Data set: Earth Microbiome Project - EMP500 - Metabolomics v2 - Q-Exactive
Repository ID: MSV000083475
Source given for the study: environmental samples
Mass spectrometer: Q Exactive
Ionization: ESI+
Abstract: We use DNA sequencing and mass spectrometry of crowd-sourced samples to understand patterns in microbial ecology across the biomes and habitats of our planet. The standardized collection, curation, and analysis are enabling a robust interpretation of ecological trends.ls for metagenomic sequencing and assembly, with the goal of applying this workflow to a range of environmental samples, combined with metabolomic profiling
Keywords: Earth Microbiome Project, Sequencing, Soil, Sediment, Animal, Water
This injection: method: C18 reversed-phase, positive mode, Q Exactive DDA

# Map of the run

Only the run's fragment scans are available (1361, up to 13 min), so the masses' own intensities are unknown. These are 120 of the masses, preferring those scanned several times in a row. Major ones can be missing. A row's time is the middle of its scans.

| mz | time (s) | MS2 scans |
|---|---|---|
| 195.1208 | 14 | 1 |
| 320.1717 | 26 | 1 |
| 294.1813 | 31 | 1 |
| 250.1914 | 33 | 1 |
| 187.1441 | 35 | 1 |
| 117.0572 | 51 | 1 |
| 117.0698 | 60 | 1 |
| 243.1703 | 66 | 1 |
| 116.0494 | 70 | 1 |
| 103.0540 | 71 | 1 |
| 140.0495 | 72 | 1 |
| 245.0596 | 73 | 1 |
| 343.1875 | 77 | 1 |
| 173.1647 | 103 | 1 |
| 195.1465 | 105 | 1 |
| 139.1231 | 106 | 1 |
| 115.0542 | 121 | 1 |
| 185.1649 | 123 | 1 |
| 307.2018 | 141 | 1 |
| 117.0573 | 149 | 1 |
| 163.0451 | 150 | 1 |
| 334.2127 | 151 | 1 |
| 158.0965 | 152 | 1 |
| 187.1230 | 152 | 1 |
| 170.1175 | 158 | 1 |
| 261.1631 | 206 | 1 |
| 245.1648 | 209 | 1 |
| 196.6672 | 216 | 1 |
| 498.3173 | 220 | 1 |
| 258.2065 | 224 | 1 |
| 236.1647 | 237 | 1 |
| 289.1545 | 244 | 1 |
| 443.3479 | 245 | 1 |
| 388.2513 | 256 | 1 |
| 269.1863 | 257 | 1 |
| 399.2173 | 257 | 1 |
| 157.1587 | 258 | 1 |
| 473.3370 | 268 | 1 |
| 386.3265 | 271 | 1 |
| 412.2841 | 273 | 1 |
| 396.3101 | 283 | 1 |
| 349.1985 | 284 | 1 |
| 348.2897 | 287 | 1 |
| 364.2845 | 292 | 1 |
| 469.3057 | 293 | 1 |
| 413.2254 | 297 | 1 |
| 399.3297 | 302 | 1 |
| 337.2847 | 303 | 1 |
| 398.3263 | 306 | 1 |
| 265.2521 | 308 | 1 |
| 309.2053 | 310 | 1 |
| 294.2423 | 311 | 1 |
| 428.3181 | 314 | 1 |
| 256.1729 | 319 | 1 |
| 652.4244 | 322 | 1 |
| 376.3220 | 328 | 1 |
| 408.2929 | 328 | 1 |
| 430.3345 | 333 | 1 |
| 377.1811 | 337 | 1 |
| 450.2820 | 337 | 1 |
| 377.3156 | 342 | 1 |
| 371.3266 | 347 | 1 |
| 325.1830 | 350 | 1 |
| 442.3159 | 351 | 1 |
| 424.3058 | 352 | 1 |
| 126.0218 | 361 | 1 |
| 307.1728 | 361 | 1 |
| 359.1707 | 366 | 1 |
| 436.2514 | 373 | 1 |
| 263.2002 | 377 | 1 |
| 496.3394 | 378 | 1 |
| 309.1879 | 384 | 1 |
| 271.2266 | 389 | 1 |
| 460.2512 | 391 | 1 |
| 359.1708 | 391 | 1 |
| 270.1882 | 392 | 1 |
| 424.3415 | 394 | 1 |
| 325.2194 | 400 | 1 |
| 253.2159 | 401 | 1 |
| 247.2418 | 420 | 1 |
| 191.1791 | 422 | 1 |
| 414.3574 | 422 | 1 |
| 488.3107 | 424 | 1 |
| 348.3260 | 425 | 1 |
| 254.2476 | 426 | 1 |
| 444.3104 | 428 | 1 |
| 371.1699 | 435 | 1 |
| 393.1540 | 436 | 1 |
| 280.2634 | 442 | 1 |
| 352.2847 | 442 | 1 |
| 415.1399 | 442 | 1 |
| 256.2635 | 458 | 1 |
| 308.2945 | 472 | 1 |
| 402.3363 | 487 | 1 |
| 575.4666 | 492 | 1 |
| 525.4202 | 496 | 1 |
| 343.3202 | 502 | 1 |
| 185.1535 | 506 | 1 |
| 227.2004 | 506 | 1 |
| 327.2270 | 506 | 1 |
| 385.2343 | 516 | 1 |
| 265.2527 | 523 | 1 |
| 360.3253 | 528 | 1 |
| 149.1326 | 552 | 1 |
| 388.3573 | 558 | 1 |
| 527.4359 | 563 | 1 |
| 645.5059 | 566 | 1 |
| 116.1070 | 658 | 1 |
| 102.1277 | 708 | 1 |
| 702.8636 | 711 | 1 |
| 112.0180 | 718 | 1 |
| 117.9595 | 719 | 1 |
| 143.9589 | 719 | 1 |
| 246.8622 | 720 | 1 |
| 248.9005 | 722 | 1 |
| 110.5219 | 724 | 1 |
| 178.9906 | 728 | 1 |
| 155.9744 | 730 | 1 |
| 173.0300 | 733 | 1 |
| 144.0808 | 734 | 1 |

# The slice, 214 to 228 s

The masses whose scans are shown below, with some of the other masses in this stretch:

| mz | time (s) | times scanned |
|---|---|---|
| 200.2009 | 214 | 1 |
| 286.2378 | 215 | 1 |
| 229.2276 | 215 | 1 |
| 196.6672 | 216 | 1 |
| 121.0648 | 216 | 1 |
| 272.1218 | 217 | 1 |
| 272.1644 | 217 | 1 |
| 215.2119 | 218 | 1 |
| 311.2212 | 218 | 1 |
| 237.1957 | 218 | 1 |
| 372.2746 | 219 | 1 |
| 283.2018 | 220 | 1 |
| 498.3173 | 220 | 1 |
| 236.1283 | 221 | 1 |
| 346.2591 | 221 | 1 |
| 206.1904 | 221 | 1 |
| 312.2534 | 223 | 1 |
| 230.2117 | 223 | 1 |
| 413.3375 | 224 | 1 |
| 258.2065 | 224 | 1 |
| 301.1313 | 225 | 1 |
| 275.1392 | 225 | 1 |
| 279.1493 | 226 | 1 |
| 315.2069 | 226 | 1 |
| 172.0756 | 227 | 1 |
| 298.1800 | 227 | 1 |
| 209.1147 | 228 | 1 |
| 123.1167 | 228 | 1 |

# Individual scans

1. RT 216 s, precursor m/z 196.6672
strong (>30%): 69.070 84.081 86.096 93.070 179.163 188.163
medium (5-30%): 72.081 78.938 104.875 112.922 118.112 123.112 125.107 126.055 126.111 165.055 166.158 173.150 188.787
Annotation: Unassigned.

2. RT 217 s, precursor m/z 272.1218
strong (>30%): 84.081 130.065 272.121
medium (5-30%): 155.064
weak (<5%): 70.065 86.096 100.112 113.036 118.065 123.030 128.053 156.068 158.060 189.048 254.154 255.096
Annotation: Ion formula probably C9H19N3NaO5+. Another ion of the same compound would help confirm this. (p = 0.81).
Annotated peaks: 70.065 = C4H8N+; 84.081 = C5H10N+; 86.096 = C5H12N+; 130.065 = C9H8N+; 189.048 = C4H10N2NaO5+ (loss of C5H9N); 272.121 = precursor

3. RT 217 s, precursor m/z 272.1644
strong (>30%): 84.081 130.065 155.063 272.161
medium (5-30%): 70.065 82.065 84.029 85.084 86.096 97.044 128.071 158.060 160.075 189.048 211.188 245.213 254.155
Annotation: Ion C17H22NO2+, likely [M+H]+ of C17H21NO2; structure open. (p = 0.82).
Annotated peaks: 70.065 = C4H8N+; 82.065 = C5H8N+; 84.081 = C5H10N+; 86.096 = C5H12N+; 128.071 = C6H10NO2+; 130.065 = C9H8N+; 158.060 = C10H8NO+; 160.075 = C10H10NO+

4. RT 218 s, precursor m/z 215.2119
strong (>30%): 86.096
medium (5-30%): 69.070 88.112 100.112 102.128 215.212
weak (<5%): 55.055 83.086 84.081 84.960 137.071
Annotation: Ion C12H27N2O+, likely [M+H]+ of C12H26N2O; structure open. (p = 0.99).
Chance of each structure for C12H26N2O [M+H]+: 2-amino-N-hexyl-3-methylpentanamide, CCCCCCNC(=O)C(N)C(C)CC (0.33); 2-amino-N-hexyl-4-methylpentanamide, CCCCCCNC(=O)C(N)CC(C)C (0.06); 2-amino-N-hexylhexanamide, CCCCCCNC(=O)C(N)CCCC (0.05); other (0.56)
Annotated peaks: 69.070 = C5H9+; 83.086 = C6H11+; 86.096 = C5H12N+; 88.112 = C5H14N+; 100.112 = C6H14N+; 102.128 = C6H16N+; 215.212 = precursor

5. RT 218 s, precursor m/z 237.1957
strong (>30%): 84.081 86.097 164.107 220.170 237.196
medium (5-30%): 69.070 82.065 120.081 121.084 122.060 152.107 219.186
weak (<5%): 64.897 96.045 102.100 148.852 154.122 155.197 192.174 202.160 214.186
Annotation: Ion formula C14H25N2O+; adduct and structure open. (p = 0.96).
Annotated peaks: 69.070 = C5H9+; 82.065 = C5H8N+; 84.081 = C5H10N+; 86.097 = C5H12N+; 120.081 = C8H10N+; 122.060 = C7H8NO+; 152.107 = C9H14NO+ (loss of C5H11N); 164.107 = C10H14NO+ (loss of C4H11N); 192.174 = C13H22N+ (loss of CH3NO); 219.186 = C14H23N2+ (loss of H2O); 220.170 = C14H22NO+ (loss of NH3); 237.196 = precursor

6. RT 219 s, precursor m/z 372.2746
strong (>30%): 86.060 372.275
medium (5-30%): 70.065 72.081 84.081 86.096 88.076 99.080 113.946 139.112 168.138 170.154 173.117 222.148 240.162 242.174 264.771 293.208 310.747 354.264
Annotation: Ion formula probably C20H38NO5+. (p = 0.76).
Chance of each structure for C20H37NO5 [M+H]+: O=C(O)CCCCCCCCCCCCCCC(=O)NCCCC(=O)O (in silico) (0.11); O=C(O)CCCNC(=O)CCCCCCCCC(=O)CCCCCCO (in silico) (0.06); other (0.83)
Annotated peaks: 70.065 = C4H8N+; 72.081 = C4H10N+; 84.081 = C5H10N+; 86.060 = C4H8NO+; 86.096 = C5H12N+; 88.076 = C4H10NO+; 99.080 = C6H11O+; 139.112 = C9H15O+; 168.138 = C10H18NO+; 170.154 = C10H20NO+; 173.117 = C9H17O3+; 242.174 = C13H24NO3+; 354.264 = C20H36NO4+ (loss of H2O); 372.275 = precursor

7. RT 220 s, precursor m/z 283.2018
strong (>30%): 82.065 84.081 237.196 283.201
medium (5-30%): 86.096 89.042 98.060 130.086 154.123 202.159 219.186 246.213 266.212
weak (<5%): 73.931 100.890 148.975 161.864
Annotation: Ion formula C15H27N2O3+; adduct and structure open. (p = 0.96).
Annotated peaks: 82.065 = C5H8N+; 84.081 = C5H10N+; 86.096 = C5H12N+; 98.060 = C5H8NO+; 130.086 = C6H12NO2+; 154.123 = C9H16NO+; 202.159 = C14H20N+; 219.186 = C14H23N2+ (loss of CH2O2 + H2O); 237.196 = C14H25N2O+ (loss of CH2O2); 283.201 = precursor

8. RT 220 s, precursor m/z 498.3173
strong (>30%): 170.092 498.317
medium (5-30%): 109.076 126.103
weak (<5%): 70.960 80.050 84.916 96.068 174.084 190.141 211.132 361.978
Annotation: Low-mass fragments fit 170.092 C7H12N3O2+, 126.103 C6H12N3+, 109.076 C6H9N2+. Formula candidates: C25H44N3O7+, score 0.23.

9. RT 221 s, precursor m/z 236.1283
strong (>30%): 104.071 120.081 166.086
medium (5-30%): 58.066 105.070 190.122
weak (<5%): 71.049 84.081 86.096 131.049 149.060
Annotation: [M+H]+ of C13H17NO3. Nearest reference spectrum Phe-C4:0, CCCC(=O)NC(Cc1ccccc1)C(=O)O; the fit is partial, so an isomer is as likely.
Annotated peaks: 86.096 = C5H12N+; 104.071 = C4H10NO2+; 105.070 = C8H9+; 120.081 = C8H10N+; 149.060 = C9H9O2+ (loss of C4H9NO); 166.086 = C9H12NO2+ (loss of C4H6O); 190.122 = C12H16NO+ (loss of CH2O2)

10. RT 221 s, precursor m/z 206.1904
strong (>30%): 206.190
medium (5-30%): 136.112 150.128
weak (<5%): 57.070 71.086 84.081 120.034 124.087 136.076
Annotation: Ion formula C14H24N+; adduct and structure open. (p = 0.98).
Annotated peaks: 71.086 = C5H11+; 136.112 = C9H14N+ (loss of C5H10); 150.128 = C10H16N+ (loss of C4H8); 206.190 = precursor

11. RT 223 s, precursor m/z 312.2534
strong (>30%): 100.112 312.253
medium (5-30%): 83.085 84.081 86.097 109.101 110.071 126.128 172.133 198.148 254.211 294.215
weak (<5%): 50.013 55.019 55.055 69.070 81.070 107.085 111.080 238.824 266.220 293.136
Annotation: Ion formula C18H34NO3+; adduct and structure open. (p = 0.97).
Annotated peaks: 55.019 = C3H3O+; 55.055 = C4H7+; 69.070 = C5H9+; 81.070 = C6H9+; 83.085 = C6H11+; 84.081 = C5H10N+; 86.097 = C5H12N+; 100.112 = C6H14N+; 107.085 = C8H11+; 109.101 = C8H13+; 111.080 = C7H11O+; 126.128 = C8H16N+; 172.133 = C9H18NO2+; 198.148 = C11H20NO2+; 254.211 = C15H28NO2+ (loss of C3H6O); 312.253 = precursor

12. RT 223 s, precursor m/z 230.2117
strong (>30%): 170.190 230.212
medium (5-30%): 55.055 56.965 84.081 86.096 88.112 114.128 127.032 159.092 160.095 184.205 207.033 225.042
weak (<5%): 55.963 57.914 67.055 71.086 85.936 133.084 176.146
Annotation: Ion C13H28NO2+, likely [M+H]+ of C13H27NO2; structure open. (p = 0.77).
Annotated peaks: 55.055 = C4H7+; 84.081 = C5H10N+; 86.096 = C5H12N+; 88.112 = C5H14N+; 114.128 = C7H16N+; 170.190 = C11H24N+ (loss of C2H4O2); 184.205 = C12H26N+ (loss of CH2O2); 230.212 = precursor

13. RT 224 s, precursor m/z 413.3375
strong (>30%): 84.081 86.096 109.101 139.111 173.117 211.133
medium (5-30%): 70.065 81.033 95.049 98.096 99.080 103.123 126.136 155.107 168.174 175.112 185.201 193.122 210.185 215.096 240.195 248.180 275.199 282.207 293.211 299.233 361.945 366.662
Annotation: Formula candidates: C23H45N2O4+, score 0.76. Top candidate: [M+H]+ of C23H44N2O4. Under C23H45N2O4+: assigned ions: 299.233 C16H31N2O3+, 282.207 C16H28NO3+, 240.195 C14H26NO2+, 211.133 C12H19O3+, 210.185 C13H24NO+, 193.122 C12H17O2+, 185.201 C11H25N2+, 175.112 C12H15O+, 173.117 C9H17O3+, 168.174 C11H22N+, 155.107 C9H15O2+, 139.111 C9H15O+, 109.101 C8H13+, 103.123 C5H15N2+, 99.080 C6H11O+, 98.096 C6H12N+, 95.049 C6H7O+, 86.096 C5H12N+, 84.081 C5H10N+, 81.033 C5H5O+, 70.065 C4H8N+.

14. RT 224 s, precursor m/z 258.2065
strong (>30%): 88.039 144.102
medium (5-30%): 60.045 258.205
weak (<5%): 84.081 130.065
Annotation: Ion C14H28NO3+, likely [M+H]+ of C14H27NO3; structure open. (p = 0.90).
Annotated peaks: 60.045 = C2H6NO+; 84.081 = C5H10N+; 88.039 = C3H6NO2+; 144.102 = C7H14NO2+; 258.205 = precursor

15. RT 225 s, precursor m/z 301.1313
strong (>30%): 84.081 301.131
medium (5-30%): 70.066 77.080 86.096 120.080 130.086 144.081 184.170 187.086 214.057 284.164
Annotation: Tentatively 1-(1H-indol-3-yl)-2-(2-phenylethylamino)ethanone, O=C(CNCCc1ccccc1)c1c[nH]c2ccccc12 (C18H18N2O, [M+Na]+). Another ion of the same compound would help confirm this. (p = 0.61).
Annotated peaks: 70.066 = C4H8N+; 84.081 = C5H10N+; 86.096 = C5H12N+; 120.080 = C8H10N+; 144.081 = C10H10N+; 187.086 = C11H11N2O+; 301.131 = precursor

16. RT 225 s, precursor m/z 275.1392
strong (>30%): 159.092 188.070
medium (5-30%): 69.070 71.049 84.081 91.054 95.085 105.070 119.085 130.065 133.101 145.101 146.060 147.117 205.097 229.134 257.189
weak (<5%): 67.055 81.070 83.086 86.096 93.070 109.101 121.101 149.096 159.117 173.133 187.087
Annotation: Ion C15H19N2O3+, likely [M+H]+ of C15H18N2O3; structure open. (p = 0.98).
Chance of each structure for C15H18N2O3 [M+H]+: C4:0 N-Acyl Tryptophan, CCCC(=O)NC(Cc1c[nH]c2ccccc12)C(=O)O (in silico) (0.12); 3-(1H-indol-3-yl)-2-(2-methylpropanamido)propanoic acid, CC(C)C(=O)NC(Cc1c[nH]c2ccccc12)C(=O)O (0.05); other (0.83)
Annotated peaks: 69.070 = C5H9+; 71.049 = C4H7O+; 81.070 = C6H9+; 84.081 = C5H10N+; 86.096 = C5H12N+; 91.054 = C7H7+; 93.070 = C7H9+; 95.085 = C7H11+; 105.070 = C8H9+; 119.085 = C9H11+; 121.101 = C9H13+; 130.065 = C9H8N+; 133.101 = C10H13+; 145.101 = C11H13+; 146.060 = C9H8NO+; 147.117 = C11H15+; 159.092 = C10H11N2+; 159.117 = C12H15+; 173.133 = C13H17+; 187.087 = C11H11N2O+ (loss of C4H8O2); 188.070 = C11H10NO2+ (loss of C4H9NO); 205.097 = C11H13N2O2+ (loss of C4H6O); 229.134 = C14H17N2O+ (loss of CH2O2)

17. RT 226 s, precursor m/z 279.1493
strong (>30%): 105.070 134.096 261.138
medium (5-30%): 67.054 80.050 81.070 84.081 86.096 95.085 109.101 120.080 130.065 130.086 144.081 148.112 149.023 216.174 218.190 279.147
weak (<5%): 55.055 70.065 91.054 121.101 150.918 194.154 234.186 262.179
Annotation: Elutes with scan 15, and the two masses fit one molecule, C18H18N2O, as [M+Na]+ there and [M+H]+ here. Tentatively 1-(1H-indol-3-yl)-2-(2-phenylethylamino)ethanone, O=C(CNCCc1ccccc1)c1c[nH]c2ccccc12 (C18H18N2O, [M+H]+). (p = 0.67).
Chance of each structure for C18H18N2O [M+H]+: 1-(1H-indol-3-yl)-2-(2-phenylethylamino)ethanone, O=C(CNCCc1ccccc1)c1c[nH]c2ccccc12 (0.67); other (0.33)
Annotated peaks: 55.055 = C4H7+; 67.054 = C5H7+; 70.065 = C4H8N+; 80.050 = C5H6N+; 81.070 = C6H9+; 84.081 = C5H10N+; 86.096 = C5H12N+; 91.054 = C7H7+; 95.085 = C7H11+; 105.070 = C8H9+; 109.101 = C8H13+; 120.080 = C8H10N+; 130.065 = C9H8N+; 134.096 = C9H12N+; 144.081 = C10H10N+; 148.112 = C10H14N+; 261.138 = C18H17N2+ (loss of H2O); 279.147 = precursor

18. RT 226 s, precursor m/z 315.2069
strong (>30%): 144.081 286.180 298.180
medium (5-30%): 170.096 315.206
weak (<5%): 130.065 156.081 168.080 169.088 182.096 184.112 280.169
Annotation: Ion C19H27N2O2+, likely [M+H]+ of C19H26N2O2; structure open. (p = 0.82).
Chance of each structure for C19H26N2O2 [M+H]+: O=C(O)CCCCCCCC1NCCc2c1[nH]c1ccccc21 (in silico) (0.17); other (0.83)
Annotated peaks: 130.065 = C9H8N+; 144.081 = C10H10N+; 170.096 = C12H12N+; 184.112 = C13H14N+; 286.180 = C18H24NO2+ (loss of CH3N); 298.180 = C19H24NO2+ (loss of NH3); 315.206 = precursor

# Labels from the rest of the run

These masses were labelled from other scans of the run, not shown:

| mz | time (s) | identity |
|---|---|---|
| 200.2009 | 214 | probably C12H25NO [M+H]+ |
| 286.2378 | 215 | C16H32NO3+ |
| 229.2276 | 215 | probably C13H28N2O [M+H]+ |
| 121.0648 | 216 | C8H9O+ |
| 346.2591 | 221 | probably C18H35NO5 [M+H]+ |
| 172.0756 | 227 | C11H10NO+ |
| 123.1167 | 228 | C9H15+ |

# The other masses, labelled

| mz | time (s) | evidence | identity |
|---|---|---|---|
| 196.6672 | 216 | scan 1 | no label |
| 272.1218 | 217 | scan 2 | tentatively C9H19N3NaO5+ |
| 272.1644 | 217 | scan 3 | probably C17H21NO2 [M+H]+ |
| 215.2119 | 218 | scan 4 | probably C12H26N2O [M+H]+ |
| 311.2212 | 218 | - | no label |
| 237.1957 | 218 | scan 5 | C14H25N2O+ |
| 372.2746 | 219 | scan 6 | tentatively C20H38NO5+ |
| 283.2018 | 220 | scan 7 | C15H27N2O3+ |
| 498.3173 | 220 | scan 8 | no label |
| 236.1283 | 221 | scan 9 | tentatively Phe-C4:0 or an isomer, C13H17NO3 [M+H]+ |
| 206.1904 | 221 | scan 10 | C14H24N+ |
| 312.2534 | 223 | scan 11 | C18H34NO3+ |
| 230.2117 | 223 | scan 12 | probably C13H27NO2 [M+H]+ |
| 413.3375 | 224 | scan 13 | no label |
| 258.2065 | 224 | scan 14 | probably C14H27NO3 [M+H]+ |
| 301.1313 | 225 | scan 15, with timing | probably [M+Na]+ of the molecule that gives 279.1493 (C18H18N2O) |
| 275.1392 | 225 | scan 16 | probably C15H18N2O3 [M+H]+ |
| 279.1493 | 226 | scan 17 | tentatively 1-(1H-indol-3-yl)-2-(2-phenylethylamino)ethanone, C18H18N2O [M+H]+ |
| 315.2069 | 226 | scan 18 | probably C19H26N2O2 [M+H]+ |
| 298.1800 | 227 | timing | probably [M+H-NH3]+ of the molecule that gives 315.2069 (C19H26N2O2) |
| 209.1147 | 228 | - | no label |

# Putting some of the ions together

- At 226 s, 2 masses probably come from one molecule, tentatively 1-(1H-indol-3-yl)-2-(2-phenylethylamino)ethanone (C18H18N2O): 279.1493 [M+H]+ and 301.1313 [M+Na]+.
- At 226 s, 2 masses probably come from one molecule, C19H26N2O2: 315.2069 [M+H]+ and 298.1800 [M+H-NH3]+.